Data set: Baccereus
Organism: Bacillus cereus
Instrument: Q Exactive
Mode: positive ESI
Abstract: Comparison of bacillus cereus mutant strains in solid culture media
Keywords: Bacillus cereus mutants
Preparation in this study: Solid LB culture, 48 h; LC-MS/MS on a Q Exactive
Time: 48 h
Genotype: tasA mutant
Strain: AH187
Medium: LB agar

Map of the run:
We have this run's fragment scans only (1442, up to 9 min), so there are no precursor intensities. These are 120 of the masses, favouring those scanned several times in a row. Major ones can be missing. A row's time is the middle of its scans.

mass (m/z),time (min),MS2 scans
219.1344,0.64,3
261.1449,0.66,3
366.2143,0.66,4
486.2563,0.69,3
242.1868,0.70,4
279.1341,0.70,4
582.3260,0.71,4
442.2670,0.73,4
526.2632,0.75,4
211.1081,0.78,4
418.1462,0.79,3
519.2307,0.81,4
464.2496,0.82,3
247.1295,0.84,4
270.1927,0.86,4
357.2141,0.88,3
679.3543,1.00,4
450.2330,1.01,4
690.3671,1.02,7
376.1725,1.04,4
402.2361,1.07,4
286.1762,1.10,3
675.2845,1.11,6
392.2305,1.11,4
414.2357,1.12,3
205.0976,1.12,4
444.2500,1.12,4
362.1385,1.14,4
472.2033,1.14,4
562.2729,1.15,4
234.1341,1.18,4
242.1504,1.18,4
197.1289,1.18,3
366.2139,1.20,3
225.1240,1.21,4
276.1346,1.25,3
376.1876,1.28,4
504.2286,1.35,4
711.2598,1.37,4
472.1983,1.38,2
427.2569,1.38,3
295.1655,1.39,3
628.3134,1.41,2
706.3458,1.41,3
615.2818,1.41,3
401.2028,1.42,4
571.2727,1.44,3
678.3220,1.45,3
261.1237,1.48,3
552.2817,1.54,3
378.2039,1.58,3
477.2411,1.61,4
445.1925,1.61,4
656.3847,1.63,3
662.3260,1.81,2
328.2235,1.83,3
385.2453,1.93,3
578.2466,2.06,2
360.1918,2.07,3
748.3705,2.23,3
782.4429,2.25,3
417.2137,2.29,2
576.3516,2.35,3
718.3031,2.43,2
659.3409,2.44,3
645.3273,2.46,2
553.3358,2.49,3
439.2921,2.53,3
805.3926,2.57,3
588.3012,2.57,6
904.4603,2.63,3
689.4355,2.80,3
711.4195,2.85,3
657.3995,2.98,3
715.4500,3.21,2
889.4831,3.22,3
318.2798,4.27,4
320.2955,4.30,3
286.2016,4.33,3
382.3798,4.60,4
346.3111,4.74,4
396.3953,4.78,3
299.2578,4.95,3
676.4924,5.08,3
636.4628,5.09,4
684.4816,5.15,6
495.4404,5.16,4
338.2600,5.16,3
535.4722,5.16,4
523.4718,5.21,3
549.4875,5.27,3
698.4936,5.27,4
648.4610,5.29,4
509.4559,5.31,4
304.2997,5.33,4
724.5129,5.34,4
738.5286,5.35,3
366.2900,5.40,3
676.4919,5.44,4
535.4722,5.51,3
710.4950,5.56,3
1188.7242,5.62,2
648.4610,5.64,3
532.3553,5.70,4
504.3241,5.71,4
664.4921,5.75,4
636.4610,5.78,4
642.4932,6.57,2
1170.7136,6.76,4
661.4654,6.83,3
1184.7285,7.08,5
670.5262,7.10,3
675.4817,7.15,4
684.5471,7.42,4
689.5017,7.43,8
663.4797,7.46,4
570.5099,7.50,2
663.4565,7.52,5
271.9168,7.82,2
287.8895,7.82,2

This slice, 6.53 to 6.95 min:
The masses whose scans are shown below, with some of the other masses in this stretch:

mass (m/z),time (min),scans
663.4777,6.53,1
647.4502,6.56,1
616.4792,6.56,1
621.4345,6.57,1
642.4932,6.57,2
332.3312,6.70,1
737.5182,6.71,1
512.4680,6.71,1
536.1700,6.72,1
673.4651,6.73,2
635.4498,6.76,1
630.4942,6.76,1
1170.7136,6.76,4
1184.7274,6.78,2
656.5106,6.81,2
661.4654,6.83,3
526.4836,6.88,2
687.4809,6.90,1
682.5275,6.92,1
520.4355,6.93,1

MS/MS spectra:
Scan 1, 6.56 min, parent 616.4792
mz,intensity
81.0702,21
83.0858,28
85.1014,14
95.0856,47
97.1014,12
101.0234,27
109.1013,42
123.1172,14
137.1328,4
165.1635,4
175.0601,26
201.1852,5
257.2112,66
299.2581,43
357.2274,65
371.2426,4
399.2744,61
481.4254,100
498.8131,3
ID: Best ion formula, uncertain: C34H66NO8+.
Peaks: 81.0702: C6H9+; 83.0858: C6H11+; 85.1014: C6H13+; 95.0856: C7H11+; 97.1014: C7H13+; 101.0234: C4H5O3+; 109.1013: C8H13+; 123.1172: C9H15+; 175.0601: C7H11O5+; 201.1852: C12H25O2+; 257.2112: C15H29O3+; 299.2581: C18H35O3+; 357.2274: C19H33O6+; 371.2426: C20H35O6+; 399.2744: C22H39O6+; 481.4254: C30H57O4+

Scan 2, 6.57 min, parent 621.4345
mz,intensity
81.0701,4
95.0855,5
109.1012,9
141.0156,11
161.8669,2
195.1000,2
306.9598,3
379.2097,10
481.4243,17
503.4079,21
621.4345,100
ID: Best ion formula, uncertain: C34H62NaO8+.
Peaks: 81.0701: C6H9+; 95.0855: C7H11+; 109.1012: C8H13+; 141.0156: C4H6NaO4+; 195.1000: C9H16NaO3+; 379.2097: C19H32NaO6+; 621.4345: C34H62NaO8+ precursor

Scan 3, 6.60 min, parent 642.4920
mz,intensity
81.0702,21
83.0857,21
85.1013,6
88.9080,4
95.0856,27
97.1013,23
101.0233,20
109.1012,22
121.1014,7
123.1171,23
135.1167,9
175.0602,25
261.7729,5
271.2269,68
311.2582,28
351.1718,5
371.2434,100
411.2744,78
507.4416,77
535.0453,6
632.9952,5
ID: Likely formula C36H64O8 ([M+NH4]+, ion C36H68NO8+). Class: Glycerolipids.
Peaks: 81.0702: C6H9+; 83.0857: C6H11+; 85.1013: C6H13+; 95.0856: C7H11+; 97.1013: C7H13+; 101.0233: C4H5O3+; 109.1012: C8H13+; 121.1014: C9H13+; 123.1171: C9H15+; 135.1167: C10H15+; 175.0602: C7H11O5+; 271.2269: C16H31O3+; 311.2582: C19H35O3+; 371.2434: C20H35O6+; 411.2744: C23H39O6+; 507.4416: C32H59O4+

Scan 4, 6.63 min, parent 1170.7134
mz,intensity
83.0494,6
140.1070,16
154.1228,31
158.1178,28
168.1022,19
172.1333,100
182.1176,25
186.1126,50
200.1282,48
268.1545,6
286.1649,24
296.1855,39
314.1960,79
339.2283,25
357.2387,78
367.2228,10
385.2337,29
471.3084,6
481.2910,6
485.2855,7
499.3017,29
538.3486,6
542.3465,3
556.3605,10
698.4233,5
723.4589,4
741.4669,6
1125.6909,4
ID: Likely formula C57H96N6O18 ([M+NH4]+, ion C57H100N7O18+).
Peaks: 83.0494: C5H7O+; 140.1070: C8H14NO+; 154.1228: C9H16NO+; 158.1178: C8H16NO2+; 168.1022: C9H14NO2+; 172.1333: C9H18NO2+; 182.1176: C10H16NO2+; 186.1126: C9H16NO3+; 200.1282: C10H18NO3+; 268.1545: C14H22NO4+; 286.1649: C14H24NO5+; 296.1855: C16H26NO4+; 314.1960: C16H28NO5+; 367.2228: C19H31N2O5+

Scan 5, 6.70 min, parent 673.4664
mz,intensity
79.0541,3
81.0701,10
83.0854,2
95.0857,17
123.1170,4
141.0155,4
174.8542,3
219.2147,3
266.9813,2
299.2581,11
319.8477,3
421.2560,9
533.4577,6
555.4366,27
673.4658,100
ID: Likely formula C38H66O8 ([M+Na]+, ion C38H66NaO8+).
Peaks: 79.0541: C6H7+; 81.0701: C6H9+; 83.0854: C6H11+; 95.0857: C7H11+; 123.1170: C9H15+; 141.0155: C4H6NaO4+; 299.2581: C18H35O3+; 421.2560: C22H38NaO6+; 533.4577: C34H61O4+; 555.4366: C34H60NaO4+; 673.4658: C38H66NaO8+ precursor

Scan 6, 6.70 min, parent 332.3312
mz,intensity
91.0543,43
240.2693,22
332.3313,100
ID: Benzyl-dimethyl-tetradecylammonium, CCCCCCCCCCCCCC[N+](C)(C)Cc1ccccc1 or a close isomer (C23H42N, [M]+). Class: Benzene and substituted derivatives.
Ranked candidates for C23H42N [M]+: Benzyl-dimethyl-tetradecylammonium, CCCCCCCCCCCCCC[N+](C)(C)Cc1ccccc1 0.49; not listed 0.51
Peaks: 91.0543: C7H7+; 240.2693: C16H34N+; 332.3313: C23H42N+ precursor

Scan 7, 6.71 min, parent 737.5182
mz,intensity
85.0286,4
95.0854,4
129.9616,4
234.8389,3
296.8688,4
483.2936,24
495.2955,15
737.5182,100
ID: Small ions: 95.0854 C7H11+, 85.0286 C4H5O2+.

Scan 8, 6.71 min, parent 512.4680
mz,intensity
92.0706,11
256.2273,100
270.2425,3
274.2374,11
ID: Composition C31H62NO4+; not identified further.
Peaks: 92.0706: C3H10NO2+; 256.2273: C15H30NO2+; 274.2374: C15H32NO3+

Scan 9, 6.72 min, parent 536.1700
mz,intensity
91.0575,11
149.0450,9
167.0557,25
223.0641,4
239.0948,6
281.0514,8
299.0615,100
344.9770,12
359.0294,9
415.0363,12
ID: Likely siloxane background ion.

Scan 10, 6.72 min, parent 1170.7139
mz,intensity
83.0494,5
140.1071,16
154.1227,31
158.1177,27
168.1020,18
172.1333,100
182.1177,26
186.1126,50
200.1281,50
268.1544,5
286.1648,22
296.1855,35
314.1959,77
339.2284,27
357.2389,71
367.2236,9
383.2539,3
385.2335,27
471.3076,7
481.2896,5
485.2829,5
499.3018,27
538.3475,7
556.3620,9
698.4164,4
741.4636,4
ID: Likely formula C57H96N6O18 ([M+NH4]+, ion C57H100N7O18+).
Peaks: 83.0494: C5H7O+; 140.1071: C8H14NO+; 154.1227: C9H16NO+; 158.1177: C8H16NO2+; 168.1020: C9H14NO2+; 172.1333: C9H18NO2+; 182.1177: C10H16NO2+; 186.1126: C9H16NO3+; 200.1281: C10H18NO3+; 268.1544: C14H22NO4+; 286.1648: C14H24NO5+; 296.1855: C16H26NO4+; 314.1959: C16H28NO5+

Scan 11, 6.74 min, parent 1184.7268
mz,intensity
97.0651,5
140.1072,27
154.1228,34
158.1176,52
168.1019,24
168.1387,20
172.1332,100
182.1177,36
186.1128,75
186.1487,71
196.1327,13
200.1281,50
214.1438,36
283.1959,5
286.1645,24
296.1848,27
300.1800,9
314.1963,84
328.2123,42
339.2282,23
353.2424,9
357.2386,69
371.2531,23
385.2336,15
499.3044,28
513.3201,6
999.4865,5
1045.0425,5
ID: Likely formula C58H98N6O18 ([M+NH4]+, ion C58H102N7O18+). Class: Peptidomimetics.
Ranked candidates for C58H98N6O18 [M+NH4]+: CC(C)CC1NC(=O)C(C(C)C)OC(=O)C(C)NC(=O)C(CC(C)C)OC(=O)C(C(C)C)NC(=O)C(C(C)C)OC(=O)C(C)NC(=O)C(CC(C)C)OC(=O)C(C(C)C)NC(=O)C(C(C)C)OC(=O)C(C)NC(=O)C(CC(C)C)OC1=O 0.12; CC(C)CC1OC(=O)C(C)NC(=O)C(CC(C)C)OC(=O)C(C(C)C)NC(=O)C(C(C)C)OC(=O)C(C)NC(=O)C(CC(C)C)OC(=O)C(C(C)C)NC(=O)C(C(C)C)OC(=O)C(C)NC(=O)C(CC(C)C)OC(=O)C(C(C)C)NC1=O 0.09; Homocereulide, CCC(C)C1OC(=O)C(C)NC(=O)C(CC(C)C)OC(=O)C(C(C)C)NC(=O)C(C(C)C)OC(=O)C(C)NC(=O)C(CC(C)C)OC(=O)C(C(C)C)NC(=O)C(C(C)C)OC(=O)C(C)NC(=O)C(CC(C)C)OC(=O)C(C(C)C)NC1=O 0.04; not listed 0.75
Peaks: 97.0651: C6H9O+; 140.1072: C8H14NO+; 154.1228: C9H16NO+; 158.1176: C8H16NO2+; 168.1019: C9H14NO2+; 168.1387: C10H18NO+; 172.1332: C9H18NO2+; 182.1177: C10H16NO2+; 186.1128: C9H16NO3+; 186.1487: C10H20NO2+; 196.1327: C11H18NO2+; 200.1281: C10H18NO3+; 214.1438: C11H20NO3+; 286.1645: C14H24NO5+; 300.1800: C15H26NO5+; 314.1963: C16H28NO5+

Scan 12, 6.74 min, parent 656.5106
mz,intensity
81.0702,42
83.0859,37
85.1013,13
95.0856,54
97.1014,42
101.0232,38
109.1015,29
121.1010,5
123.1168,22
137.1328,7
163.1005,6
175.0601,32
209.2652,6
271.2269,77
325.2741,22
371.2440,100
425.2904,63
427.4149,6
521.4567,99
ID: Best ion formula, uncertain: C37H70NO8+.
Peaks: 81.0702: C6H9+; 83.0859: C6H11+; 85.1013: C6H13+; 95.0856: C7H11+; 97.1014: C7H13+; 101.0232: C4H5O3+; 109.1015: C8H13+; 121.1010: C9H13+; 123.1168: C9H15+; 137.1328: C10H17+; 175.0601: C7H11O5+; 271.2269: C16H31O3+; 325.2741: C20H37O3+; 371.2440: C20H35O6+; 425.2904: C24H41O6+; 427.4149: C27H55O3+; 521.4567: C33H61O4+

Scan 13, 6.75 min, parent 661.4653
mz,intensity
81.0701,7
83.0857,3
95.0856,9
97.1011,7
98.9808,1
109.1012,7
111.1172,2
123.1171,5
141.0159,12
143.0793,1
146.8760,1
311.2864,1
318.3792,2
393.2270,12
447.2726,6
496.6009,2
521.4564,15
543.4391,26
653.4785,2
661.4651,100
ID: Best ion formula, uncertain: C37H66NaO8+.
Peaks: 81.0701: C6H9+; 83.0857: C6H11+; 95.0856: C7H11+; 97.1011: C7H13+; 109.1012: C8H13+; 111.1172: C8H15+; 123.1171: C9H15+; 141.0159: C4H6NaO4+; 393.2270: C22H33O6+; 447.2726: C24H40NaO6+; 661.4651: C37H66NaO8+ precursor

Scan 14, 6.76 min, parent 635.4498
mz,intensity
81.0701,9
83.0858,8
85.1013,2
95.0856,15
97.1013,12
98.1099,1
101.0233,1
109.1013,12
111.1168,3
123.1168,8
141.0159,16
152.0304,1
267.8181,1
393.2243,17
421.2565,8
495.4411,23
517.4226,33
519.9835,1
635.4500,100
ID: Best ion formula, uncertain: C35H64NaO8+.
Peaks: 81.0701: C6H9+; 83.0858: C6H11+; 85.1013: C6H13+; 95.0856: C7H11+; 97.1013: C7H13+; 101.0233: C4H5O3+; 109.1013: C8H13+; 111.1168: C8H15+; 123.1168: C9H15+; 141.0159: C4H6NaO4+; 393.2243: C20H34NaO6+; 421.2565: C22H38NaO6+; 495.4411: C31H59O4+; 517.4226: C31H58NaO4+; 635.4500: C35H64NaO8+ precursor

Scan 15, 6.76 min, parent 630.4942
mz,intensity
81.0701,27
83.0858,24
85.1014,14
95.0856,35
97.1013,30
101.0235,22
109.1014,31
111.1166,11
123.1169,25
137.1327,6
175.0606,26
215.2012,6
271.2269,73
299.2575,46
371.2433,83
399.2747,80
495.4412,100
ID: Likely formula C35H64O8 ([M+NH4]+, ion C35H68NO8+). Class: Glycerolipids.
Peaks: 81.0701: C6H9+; 83.0858: C6H11+; 85.1014: C6H13+; 95.0856: C7H11+; 97.1013: C7H13+; 101.0235: C4H5O3+; 109.1014: C8H13+; 111.1166: C8H15+; 123.1169: C9H15+; 137.1327: C10H17+; 175.0606: C7H11O5+; 215.2012: C13H27O2+; 271.2269: C16H31O3+; 299.2575: C18H35O3+; 371.2433: C20H35O6+; 399.2747: C22H39O6+; 495.4412: C31H59O4+

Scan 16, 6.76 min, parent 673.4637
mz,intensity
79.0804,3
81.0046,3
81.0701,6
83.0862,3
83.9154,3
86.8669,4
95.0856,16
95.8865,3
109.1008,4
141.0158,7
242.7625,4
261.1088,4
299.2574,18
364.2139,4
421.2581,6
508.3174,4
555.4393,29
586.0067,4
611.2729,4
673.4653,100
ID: Likely formula C38H66O8 ([M+Na]+, ion C38H66NaO8+).
Peaks: 81.0701: C6H9+; 83.0862: C6H11+; 95.0856: C7H11+; 109.1008: C8H13+; 141.0158: C4H6NaO4+; 299.2574: C18H35O3+; 673.4653: C38H66NaO8+ precursor

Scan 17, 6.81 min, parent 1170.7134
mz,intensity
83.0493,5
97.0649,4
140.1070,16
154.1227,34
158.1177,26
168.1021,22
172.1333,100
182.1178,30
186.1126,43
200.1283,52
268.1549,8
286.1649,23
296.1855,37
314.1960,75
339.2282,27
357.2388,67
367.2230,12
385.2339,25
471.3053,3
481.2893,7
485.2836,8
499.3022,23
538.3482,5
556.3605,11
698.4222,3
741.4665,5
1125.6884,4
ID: Likely formula C57H96N6O18 ([M+NH4]+, ion C57H100N7O18+).
Peaks: 83.0493: C5H7O+; 140.1070: C8H14NO+; 154.1227: C9H16NO+; 158.1177: C8H16NO2+; 168.1021: C9H14NO2+; 172.1333: C9H18NO2+; 182.1178: C10H16NO2+; 186.1126: C9H16NO3+; 200.1283: C10H18NO3+; 286.1649: C14H24NO5+; 296.1855: C16H26NO4+; 314.1960: C16H28NO5+; 1125.6884: C56H97N6O17+

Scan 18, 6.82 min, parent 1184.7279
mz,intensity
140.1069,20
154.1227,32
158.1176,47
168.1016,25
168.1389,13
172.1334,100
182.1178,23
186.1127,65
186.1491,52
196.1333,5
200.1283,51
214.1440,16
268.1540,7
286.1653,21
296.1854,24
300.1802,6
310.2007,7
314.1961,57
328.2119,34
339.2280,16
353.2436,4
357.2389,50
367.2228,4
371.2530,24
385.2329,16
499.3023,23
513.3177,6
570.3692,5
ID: Likely formula C58H98N6O18 ([M+NH4]+, ion C58H102N7O18+). Class: Peptidomimetics.
Ranked candidates for C58H98N6O18 [M+NH4]+: CC(C)CC1NC(=O)C(C(C)C)OC(=O)C(C)NC(=O)C(CC(C)C)OC(=O)C(C(C)C)NC(=O)C(C(C)C)OC(=O)C(C)NC(=O)C(CC(C)C)OC(=O)C(C(C)C)NC(=O)C(C(C)C)OC(=O)C(C)NC(=O)C(CC(C)C)OC1=O 0.12; CC(C)CC1OC(=O)C(C)NC(=O)C(CC(C)C)OC(=O)C(C(C)C)NC(=O)C(C(C)C)OC(=O)C(C)NC(=O)C(CC(C)C)OC(=O)C(C(C)C)NC(=O)C(C(C)C)OC(=O)C(C)NC(=O)C(CC(C)C)OC(=O)C(C(C)C)NC1=O 0.09; Homocereulide, CCC(C)C1OC(=O)C(C)NC(=O)C(CC(C)C)OC(=O)C(C(C)C)NC(=O)C(C(C)C)OC(=O)C(C)NC(=O)C(CC(C)C)OC(=O)C(C(C)C)NC(=O)C(C(C)C)OC(=O)C(C)NC(=O)C(CC(C)C)OC(=O)C(C(C)C)NC1=O 0.04; not listed 0.75
Peaks: 140.1069: C8H14NO+; 154.1227: C9H16NO+; 158.1176: C8H16NO2+; 168.1016: C9H14NO2+; 168.1389: C10H18NO+; 172.1334: C9H18NO2+; 182.1178: C10H16NO2+; 186.1127: C9H16NO3+; 186.1491: C10H20NO2+; 196.1333: C11H18NO2+; 200.1283: C10H18NO3+; 214.1440: C11H20NO3+; 268.1540: C14H22NO4+; 296.1854: C16H26NO4+; 300.1802: C15H26NO5+; 310.2007: C17H28NO4+; 314.1961: C16H28NO5+; 328.2119: C17H30NO5+; 339.2280: C18H31N2O4+; 353.2436: C19H33N2O4+; 385.2329: C19H33N2O6+

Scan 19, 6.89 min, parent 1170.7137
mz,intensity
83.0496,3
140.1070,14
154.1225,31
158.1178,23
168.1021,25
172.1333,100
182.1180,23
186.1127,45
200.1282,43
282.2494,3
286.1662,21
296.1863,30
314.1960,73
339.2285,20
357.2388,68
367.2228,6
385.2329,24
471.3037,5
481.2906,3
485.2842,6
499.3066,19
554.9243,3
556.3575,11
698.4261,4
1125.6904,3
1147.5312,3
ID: Likely formula C57H96N6O18 ([M+NH4]+, ion C57H100N7O18+).
Peaks: 140.1070: C8H14NO+; 154.1225: C9H16NO+; 158.1178: C8H16NO2+; 168.1021: C9H14NO2+; 172.1333: C9H18NO2+; 182.1180: C10H16NO2+; 186.1127: C9H16NO3+; 200.1282: C10H18NO3+; 314.1960: C16H28NO5+; 367.2228: C19H31N2O5+; 385.2329: C19H33N2O6+

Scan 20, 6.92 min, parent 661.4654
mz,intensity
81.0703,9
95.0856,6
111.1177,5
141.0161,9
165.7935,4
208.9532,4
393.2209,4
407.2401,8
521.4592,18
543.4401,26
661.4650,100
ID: Best ion formula, uncertain: C37H66NaO8+.
Peaks: 81.0703: C6H9+; 95.0856: C7H11+; 111.1177: C8H15+; 141.0161: C4H6NaO4+; 407.2401: C21H36NaO6+; 521.4592: C33H61O4+; 661.4650: C37H66NaO8+ precursor

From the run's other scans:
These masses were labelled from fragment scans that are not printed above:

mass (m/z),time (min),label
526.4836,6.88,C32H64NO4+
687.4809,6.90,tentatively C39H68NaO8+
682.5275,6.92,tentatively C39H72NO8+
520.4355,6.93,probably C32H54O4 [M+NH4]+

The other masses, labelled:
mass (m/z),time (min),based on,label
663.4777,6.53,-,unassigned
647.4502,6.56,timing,probably [M+Na]+ of the molecule that gives 642.4932 (C36H64O8)
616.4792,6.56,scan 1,tentatively C34H66NO8+
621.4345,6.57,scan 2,tentatively C34H62NaO8+
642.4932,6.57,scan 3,probably C36H64O8 [M+NH4]+
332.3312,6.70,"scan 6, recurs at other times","Benzyl-dimethyl-tetradecylammonium or an isomer, C23H42N [M]+, usually a lab contaminant (perhaps background, or a peak's tail)"
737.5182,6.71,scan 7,unassigned
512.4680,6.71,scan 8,C31H62NO4+
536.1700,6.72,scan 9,probably a siloxane background ion
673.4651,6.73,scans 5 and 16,probably C38H66O8 [M+Na]+
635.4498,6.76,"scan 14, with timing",probably [M+Na]+ of the molecule that gives 630.4942 (C35H64O8)
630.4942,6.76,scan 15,probably C35H64O8 [M+NH4]+
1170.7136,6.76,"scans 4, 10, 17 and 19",probably C57H96N6O18 [M+NH4]+
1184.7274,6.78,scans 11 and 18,probably C58H98N6O18 [M+NH4]+
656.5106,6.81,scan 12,tentatively C37H70NO8+
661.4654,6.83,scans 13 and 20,tentatively C37H66NaO8+

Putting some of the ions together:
- At 6.57 min, 2 masses probably come from one molecule, C36H64O8: 642.4932 [M+NH4]+ and 647.4502 [M+Na]+.
- At 6.76 min, 2 masses probably come from one molecule, C35H64O8: 630.4942 [M+NH4]+ and 635.4498 [M+Na]+.